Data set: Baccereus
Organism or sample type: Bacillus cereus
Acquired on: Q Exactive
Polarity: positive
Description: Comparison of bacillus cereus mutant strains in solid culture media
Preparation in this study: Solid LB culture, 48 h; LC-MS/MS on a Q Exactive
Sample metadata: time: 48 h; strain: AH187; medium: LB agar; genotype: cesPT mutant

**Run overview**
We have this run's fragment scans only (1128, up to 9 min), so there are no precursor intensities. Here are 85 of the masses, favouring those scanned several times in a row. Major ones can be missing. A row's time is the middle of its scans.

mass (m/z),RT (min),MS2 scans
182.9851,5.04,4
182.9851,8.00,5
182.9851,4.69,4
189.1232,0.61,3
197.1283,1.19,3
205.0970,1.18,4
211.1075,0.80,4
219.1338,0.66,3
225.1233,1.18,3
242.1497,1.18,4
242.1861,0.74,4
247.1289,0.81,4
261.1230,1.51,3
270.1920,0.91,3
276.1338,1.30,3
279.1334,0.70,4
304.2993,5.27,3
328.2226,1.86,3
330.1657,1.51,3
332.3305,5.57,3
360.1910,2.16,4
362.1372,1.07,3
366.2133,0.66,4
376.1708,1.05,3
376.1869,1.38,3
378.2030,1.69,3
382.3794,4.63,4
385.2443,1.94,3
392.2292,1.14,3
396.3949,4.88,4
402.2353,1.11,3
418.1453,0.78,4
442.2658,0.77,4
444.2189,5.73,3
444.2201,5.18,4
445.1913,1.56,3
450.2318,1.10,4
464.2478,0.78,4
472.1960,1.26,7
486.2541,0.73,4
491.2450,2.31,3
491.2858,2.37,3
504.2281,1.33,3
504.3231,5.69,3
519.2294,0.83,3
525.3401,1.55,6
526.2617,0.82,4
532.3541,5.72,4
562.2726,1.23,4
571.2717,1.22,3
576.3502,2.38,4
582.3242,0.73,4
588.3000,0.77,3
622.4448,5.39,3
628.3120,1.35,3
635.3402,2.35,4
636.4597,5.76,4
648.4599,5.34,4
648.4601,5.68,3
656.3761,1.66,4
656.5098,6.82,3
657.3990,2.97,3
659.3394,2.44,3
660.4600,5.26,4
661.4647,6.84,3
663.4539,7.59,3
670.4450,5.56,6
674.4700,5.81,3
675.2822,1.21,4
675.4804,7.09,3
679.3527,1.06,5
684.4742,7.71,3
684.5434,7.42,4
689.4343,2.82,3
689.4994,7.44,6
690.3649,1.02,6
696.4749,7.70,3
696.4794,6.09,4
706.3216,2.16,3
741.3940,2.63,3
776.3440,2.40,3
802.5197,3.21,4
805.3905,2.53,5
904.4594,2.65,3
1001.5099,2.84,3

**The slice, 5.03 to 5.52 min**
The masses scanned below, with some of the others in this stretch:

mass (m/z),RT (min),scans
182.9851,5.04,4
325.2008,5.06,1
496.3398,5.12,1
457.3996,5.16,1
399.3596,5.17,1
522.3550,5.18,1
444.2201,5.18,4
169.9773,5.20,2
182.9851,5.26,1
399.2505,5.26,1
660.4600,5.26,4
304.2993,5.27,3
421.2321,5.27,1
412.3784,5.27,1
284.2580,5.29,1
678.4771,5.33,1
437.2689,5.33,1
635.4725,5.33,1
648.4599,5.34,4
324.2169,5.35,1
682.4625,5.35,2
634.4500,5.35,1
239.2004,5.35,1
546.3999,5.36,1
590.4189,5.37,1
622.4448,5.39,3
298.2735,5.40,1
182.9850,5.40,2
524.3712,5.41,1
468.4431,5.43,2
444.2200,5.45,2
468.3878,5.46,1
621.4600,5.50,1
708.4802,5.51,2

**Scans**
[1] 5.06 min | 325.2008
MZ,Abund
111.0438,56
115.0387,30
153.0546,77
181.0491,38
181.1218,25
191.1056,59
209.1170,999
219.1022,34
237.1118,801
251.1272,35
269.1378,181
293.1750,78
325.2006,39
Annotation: Ion C18H29O5+, likely [M+H]+ of C18H28O5; structure open.
Fragment ions: 111.0438 = C6H7O2+ | 153.0546 = C8H9O3+ | 191.1056 = C12H15O2+ | 209.1170 = C12H17O3+ | 237.1118 = C13H17O4+ (C5H12O lost) | 269.1378 = C14H21O5+ (C4H8 lost) | 293.1750 = C17H25O4+ (CH4O lost) | 325.2006 = C18H29O5+ precursor

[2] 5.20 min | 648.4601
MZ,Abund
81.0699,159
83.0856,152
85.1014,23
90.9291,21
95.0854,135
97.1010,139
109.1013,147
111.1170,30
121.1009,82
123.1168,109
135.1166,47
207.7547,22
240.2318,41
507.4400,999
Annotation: Level 3: PE 29:1 | C34H66NO8P | [M+H]+. Sum composition; the individual chains are not resolved.
Fragment ions: 81.0699 = C6H9+ | 83.0856 = C6H11+ | 95.0854 = C7H11+ | 97.1010 = C7H13+ | 109.1013 = C8H13+ | 121.1009 = C9H13+ | 123.1168 = C9H15+ | 135.1166 = C10H15+ | 240.2318 = C15H30NO+ | 507.4400 = C32H59O4+

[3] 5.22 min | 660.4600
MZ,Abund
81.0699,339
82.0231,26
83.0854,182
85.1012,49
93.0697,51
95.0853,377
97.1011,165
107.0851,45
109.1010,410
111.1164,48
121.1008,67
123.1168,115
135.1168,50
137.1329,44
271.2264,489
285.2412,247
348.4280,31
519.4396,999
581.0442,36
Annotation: Lipid: PE 30:2 (C35H66NO8P, [M+H]+). Only the total of carbons and double bonds is known.
Fragment ions: 81.0699 = C6H9+ | 83.0854 = C6H11+ | 85.1012 = C6H13+ | 93.0697 = C7H9+ | 95.0853 = C7H11+ | 97.1011 = C7H13+ | 107.0851 = C8H11+ | 109.1010 = C8H13+ | 111.1164 = C8H15+ | 121.1008 = C9H13+ | 123.1168 = C9H15+ | 135.1168 = C10H15+ | 137.1329 = C10H17+ | 271.2264 = C16H31O3+ | 285.2412 = C17H33O3+ | 519.4396 = C33H59O4+

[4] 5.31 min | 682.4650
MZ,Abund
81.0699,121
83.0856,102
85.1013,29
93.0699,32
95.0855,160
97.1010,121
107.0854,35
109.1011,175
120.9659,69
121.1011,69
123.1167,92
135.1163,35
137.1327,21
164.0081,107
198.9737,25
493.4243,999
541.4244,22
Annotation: phosphatidylglycerol (or its isomer BMP); PG 28:1; C34H65O10P; [M+NH4]+. Only the total of carbons and double bonds is known.
Fragment ions: 81.0699 = C6H9+ | 83.0856 = C6H11+ | 95.0855 = C7H11+ | 97.1010 = C7H13+ | 109.1011 = C8H13+ | 121.1011 = C9H13+ | 123.1167 = C9H15+ | 493.4243 = C31H57O4+

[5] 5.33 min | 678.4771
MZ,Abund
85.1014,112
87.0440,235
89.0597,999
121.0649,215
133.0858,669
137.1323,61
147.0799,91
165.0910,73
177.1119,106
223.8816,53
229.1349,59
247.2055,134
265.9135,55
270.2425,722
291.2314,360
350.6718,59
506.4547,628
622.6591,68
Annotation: Best ion formula, uncertain: C35H68NO11+. Likely class: Phenol ethers.
Fragment ions: 85.1014 = C6H13+ | 87.0440 = C4H7O2+ | 89.0597 = C4H9O2+ | 121.0649 = C8H9O+ | 133.0858 = C6H13O3+ | 137.1323 = C10H17+ | 147.0799 = C10H11O+ | 165.0910 = C10H13O2+ | 177.1119 = C8H17O4+ | 247.2055 = C17H27O+ | 270.2425 = C16H32NO2+ | 291.2314 = C19H31O2+ | 506.4547 = C32H60NO3+

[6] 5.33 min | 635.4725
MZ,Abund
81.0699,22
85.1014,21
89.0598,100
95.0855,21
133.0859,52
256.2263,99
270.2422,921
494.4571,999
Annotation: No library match. Formula candidates: C35H63N4O6+, score 0.17. Fragments with one fitting formula: 133.0859 C6H13O3+, 89.0598 C4H9O2+.

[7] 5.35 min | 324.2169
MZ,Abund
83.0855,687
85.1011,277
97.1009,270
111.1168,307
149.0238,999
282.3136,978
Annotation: Ion C18H30NO4+, likely [M+NH4]+ of C18H26O4; structure open.
Fragment ions: 83.0855 = C6H11+ | 85.1011 = C6H13+ | 97.1009 = C7H13+ | 111.1168 = C8H15+ | 149.0238 = C8H5O3+

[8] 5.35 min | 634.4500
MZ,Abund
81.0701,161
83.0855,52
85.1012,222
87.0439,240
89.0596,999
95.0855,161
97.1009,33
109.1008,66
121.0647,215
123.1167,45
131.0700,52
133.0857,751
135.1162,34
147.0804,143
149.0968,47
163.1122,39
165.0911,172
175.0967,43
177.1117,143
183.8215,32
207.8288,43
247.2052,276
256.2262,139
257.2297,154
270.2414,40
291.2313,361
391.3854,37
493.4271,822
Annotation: [M+NH4]+ of C33H60O10; best candidate, uncertain: Nonoxynol-9, CCCCCCCCCc1ccc(OCCOCCOCCOCCOCCOCCOCCOCCOCCO)cc1.
Candidates for C33H60O10 [M+NH4]+, with the chance of each: Nonoxynol-9, CCCCCCCCCc1ccc(OCCOCCOCCOCCOCCOCCOCCOCCOCCO)cc1 0.59 | CCC(C)CCC(CC)c1ccc(OCCOCCOCCOCCOCCOCCOCCOCCOCCO)cc1 0.06 | CCC(C)CC(C)(CC)c1ccc(OCCOCCOCCOCCOCCOCCOCCOCCOCCO)cc1 0.05 | CCCCCCCCCc1ccccc1OCCOCCOCCOCCOCCOCCOCCOCCOCCO 0.03 | not listed 0.27
Fragment ions: 81.0701 = C6H9+ | 83.0855 = C6H11+ | 85.1012 = C6H13+ | 87.0439 = C4H7O2+ | 89.0596 = C4H9O2+ | 95.0855 = C7H11+ | 109.1008 = C8H13+ | 121.0647 = C8H9O+ | 123.1167 = C9H15+ | 131.0700 = C6H11O3+ | 133.0857 = C6H13O3+ | 147.0804 = C10H11O+ | 149.0968 = C10H13O+ | 165.0911 = C10H13O2+ | 175.0967 = C8H15O4+ | 177.1117 = C8H17O4+ | 247.2052 = C17H27O+ | 256.2262 = C15H30NO2+ | 291.2313 = C19H31O2+ | 493.4271 = C31H57O4+

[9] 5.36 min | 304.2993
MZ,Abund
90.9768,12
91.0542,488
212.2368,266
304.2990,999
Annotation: Benzododecinium, CCCCCCCCCCCC[N+](C)(C)Cc1ccccc1 or a close isomer (C21H38N, [M]+).
Candidates for C21H38N [M]+, with the chance of each: Benzododecinium, CCCCCCCCCCCC[N+](C)(C)Cc1ccccc1 0.49 | not listed 0.51
Fragment ions: 91.0542 = C7H7+ | 212.2368 = C14H30N+ (C7H8 lost) | 304.2990 = C21H38N+ precursor

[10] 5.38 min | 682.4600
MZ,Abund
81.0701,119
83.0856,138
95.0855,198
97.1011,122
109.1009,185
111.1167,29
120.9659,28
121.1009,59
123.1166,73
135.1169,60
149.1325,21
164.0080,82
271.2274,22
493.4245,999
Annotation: Ion C34H69NO10P+, likely [M+NH4]+ of C34H65O10P; structure open.
Fragment ions: 81.0701 = C6H9+ | 83.0856 = C6H11+ | 95.0855 = C7H11+ | 97.1011 = C7H13+ | 109.1009 = C8H13+ | 121.1009 = C9H13+ | 123.1166 = C9H15+ | 135.1169 = C10H15+ | 493.4245 = C31H57O4+

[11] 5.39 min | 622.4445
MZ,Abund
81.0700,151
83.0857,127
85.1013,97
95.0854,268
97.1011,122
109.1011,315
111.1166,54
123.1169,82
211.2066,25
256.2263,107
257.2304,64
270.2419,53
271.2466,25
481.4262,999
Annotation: [M+H]+ of PE 27:0, C32H64NO8P (rule-based lipid annotation). Sum composition; the individual chains are not resolved.
Fragment ions: 81.0700 = C6H9+ | 83.0857 = C6H11+ | 85.1013 = C6H13+ | 95.0854 = C7H11+ | 97.1011 = C7H13+ | 109.1011 = C8H13+ | 111.1166 = C8H15+ | 123.1169 = C9H15+ | 256.2263 = C15H30NO2+ | 270.2419 = C16H32NO2+ | 481.4262 = C30H57O4+

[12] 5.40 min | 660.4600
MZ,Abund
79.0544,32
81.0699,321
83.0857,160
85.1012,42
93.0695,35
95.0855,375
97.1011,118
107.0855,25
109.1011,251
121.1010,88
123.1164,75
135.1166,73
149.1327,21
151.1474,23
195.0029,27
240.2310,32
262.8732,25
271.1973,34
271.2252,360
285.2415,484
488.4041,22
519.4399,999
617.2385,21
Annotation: PE 30:2, C35H66NO8P, [M+H]+; phosphatidylethanolamine by its class-specific fragments.
Fragment ions: 81.0699 = C6H9+ | 83.0857 = C6H11+ | 85.1012 = C6H13+ | 95.0855 = C7H11+ | 97.1011 = C7H13+ | 109.1011 = C8H13+ | 121.1010 = C9H13+ | 123.1164 = C9H15+ | 135.1166 = C10H15+ | 271.2252 = C16H31O3+ | 285.2415 = C17H33O3+ | 519.4399 = C33H59O4+

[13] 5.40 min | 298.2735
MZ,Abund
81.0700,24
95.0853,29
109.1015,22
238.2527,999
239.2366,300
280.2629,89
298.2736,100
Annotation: Ion C18H36NO2+, likely [M+H]+ of C18H35NO2; structure open.
Fragment ions: 238.2527 = C16H32N+ (C2H4O2 lost) | 239.2366 = C16H31O+ (C2H5NO lost) | 280.2629 = C18H34NO+ (H2O lost) | 298.2736 = C18H36NO2+ precursor

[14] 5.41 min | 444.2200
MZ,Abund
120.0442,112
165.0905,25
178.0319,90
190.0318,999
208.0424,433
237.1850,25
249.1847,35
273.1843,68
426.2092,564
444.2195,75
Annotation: Ion C25H34NO4S+, likely [M+H]+ of C25H33NO4S; structure open.
Fragment ions: 120.0442 = C7H6NO+ | 178.0319 = C9H8NOS+ | 190.0318 = C10H8NOS+ | 208.0424 = C10H10NO2S+ | 273.1843 = C18H25O2+ | 426.2092 = C25H32NO3S+ (H2O lost) | 444.2195 = C25H34NO4S+ precursor

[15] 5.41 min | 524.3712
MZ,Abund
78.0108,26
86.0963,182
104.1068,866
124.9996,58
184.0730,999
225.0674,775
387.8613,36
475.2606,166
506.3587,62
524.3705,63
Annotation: Lipid: LPC 18:0 (C26H54NO7P, [M+H]+).
Fragment ions: 86.0963 = C5H12N+ | 104.1068 = C5H14NO+ | 124.9996 = C2H6O4P+ | 184.0730 = C5H15NO4P+ | 225.0674 = C11H14O3P+ | 506.3587 = C26H53NO6P+ (H2O lost) | 524.3705 = C26H55NO7P+ precursor

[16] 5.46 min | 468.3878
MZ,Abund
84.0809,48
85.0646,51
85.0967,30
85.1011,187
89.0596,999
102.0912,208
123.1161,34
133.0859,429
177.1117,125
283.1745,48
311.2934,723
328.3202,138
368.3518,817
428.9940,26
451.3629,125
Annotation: The ion is C24H54NO7+.
Fragment ions: 85.0646 = C5H9O+ | 85.1011 = C6H13+ | 283.1745 = C12H27O7+ | 368.3518 = C23H46NO2+ | 451.3629 = C24H51O7+ (NH3 lost)

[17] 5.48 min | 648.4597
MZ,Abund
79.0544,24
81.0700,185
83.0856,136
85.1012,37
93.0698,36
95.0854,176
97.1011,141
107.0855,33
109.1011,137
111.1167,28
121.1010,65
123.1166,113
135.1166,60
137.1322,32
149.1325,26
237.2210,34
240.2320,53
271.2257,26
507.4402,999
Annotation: PE 29:1, C34H66NO8P, [M+H]+; phosphatidylethanolamine by its class-specific fragments.
Fragment ions: 81.0700 = C6H9+ | 83.0856 = C6H11+ | 95.0854 = C7H11+ | 97.1011 = C7H13+ | 109.1011 = C8H13+ | 121.1010 = C9H13+ | 123.1166 = C9H15+ | 135.1166 = C10H15+ | 240.2320 = C15H30NO+ | 507.4402 = C32H59O4+

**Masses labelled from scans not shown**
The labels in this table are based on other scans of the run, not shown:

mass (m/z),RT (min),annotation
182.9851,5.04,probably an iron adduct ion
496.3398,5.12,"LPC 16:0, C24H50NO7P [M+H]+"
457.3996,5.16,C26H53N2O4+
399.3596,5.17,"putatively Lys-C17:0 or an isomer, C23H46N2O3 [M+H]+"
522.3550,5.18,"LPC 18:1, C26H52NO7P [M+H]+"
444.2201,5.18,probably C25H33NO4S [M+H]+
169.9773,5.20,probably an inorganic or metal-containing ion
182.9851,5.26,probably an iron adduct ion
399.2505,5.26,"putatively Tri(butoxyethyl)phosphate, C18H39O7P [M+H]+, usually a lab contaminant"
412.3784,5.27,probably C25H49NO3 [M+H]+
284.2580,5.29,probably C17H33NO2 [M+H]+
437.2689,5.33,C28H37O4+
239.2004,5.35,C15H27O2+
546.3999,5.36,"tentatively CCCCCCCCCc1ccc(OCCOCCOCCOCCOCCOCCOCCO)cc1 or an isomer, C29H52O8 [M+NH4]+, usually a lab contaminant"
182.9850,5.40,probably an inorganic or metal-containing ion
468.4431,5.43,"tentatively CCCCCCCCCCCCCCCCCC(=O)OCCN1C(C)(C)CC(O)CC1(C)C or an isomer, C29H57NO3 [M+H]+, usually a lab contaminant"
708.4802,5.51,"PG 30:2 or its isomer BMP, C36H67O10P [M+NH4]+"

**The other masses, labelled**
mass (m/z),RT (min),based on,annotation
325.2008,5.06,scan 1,probably C18H28O5 [M+H]+
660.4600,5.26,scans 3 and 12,"PE 30:2, C35H66NO8P [M+H]+"
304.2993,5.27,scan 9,"Benzododecinium or an isomer, C21H38N [M]+, usually a lab contaminant"
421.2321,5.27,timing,"probably [M+Na]+ of the molecule that gives 399.2505 (putatively Tri(butoxyethyl)phosphate), usually a lab contaminant"
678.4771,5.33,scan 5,tentatively C35H68NO11+
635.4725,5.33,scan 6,unassigned
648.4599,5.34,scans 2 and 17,"PE 29:1, C34H66NO8P [M+H]+"
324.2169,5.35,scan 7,probably C18H26O4 [M+NH4]+
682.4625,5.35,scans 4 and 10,"PG 28:1 or its isomer BMP, C34H65O10P [M+NH4]+"
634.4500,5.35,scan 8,"tentatively Nonoxynol-9, C33H60O10 [M+NH4]+, usually a lab contaminant"
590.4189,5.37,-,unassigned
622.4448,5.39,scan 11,"PE 27:0, C32H64NO8P [M+H]+"
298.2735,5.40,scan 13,probably C18H35NO2 [M+H]+
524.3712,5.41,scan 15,"LPC 18:0, C26H54NO7P [M+H]+"
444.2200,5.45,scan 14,probably C25H33NO4S [M+H]+
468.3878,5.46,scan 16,C24H54NO7+
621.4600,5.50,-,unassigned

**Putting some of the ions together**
- At 5.26 min, 2 masses probably come from one molecule, putatively Tri(butoxyethyl)phosphate (C18H39O7P), usually a lab contaminant: 399.2505 [M+H]+ and 421.2321 [M+Na]+.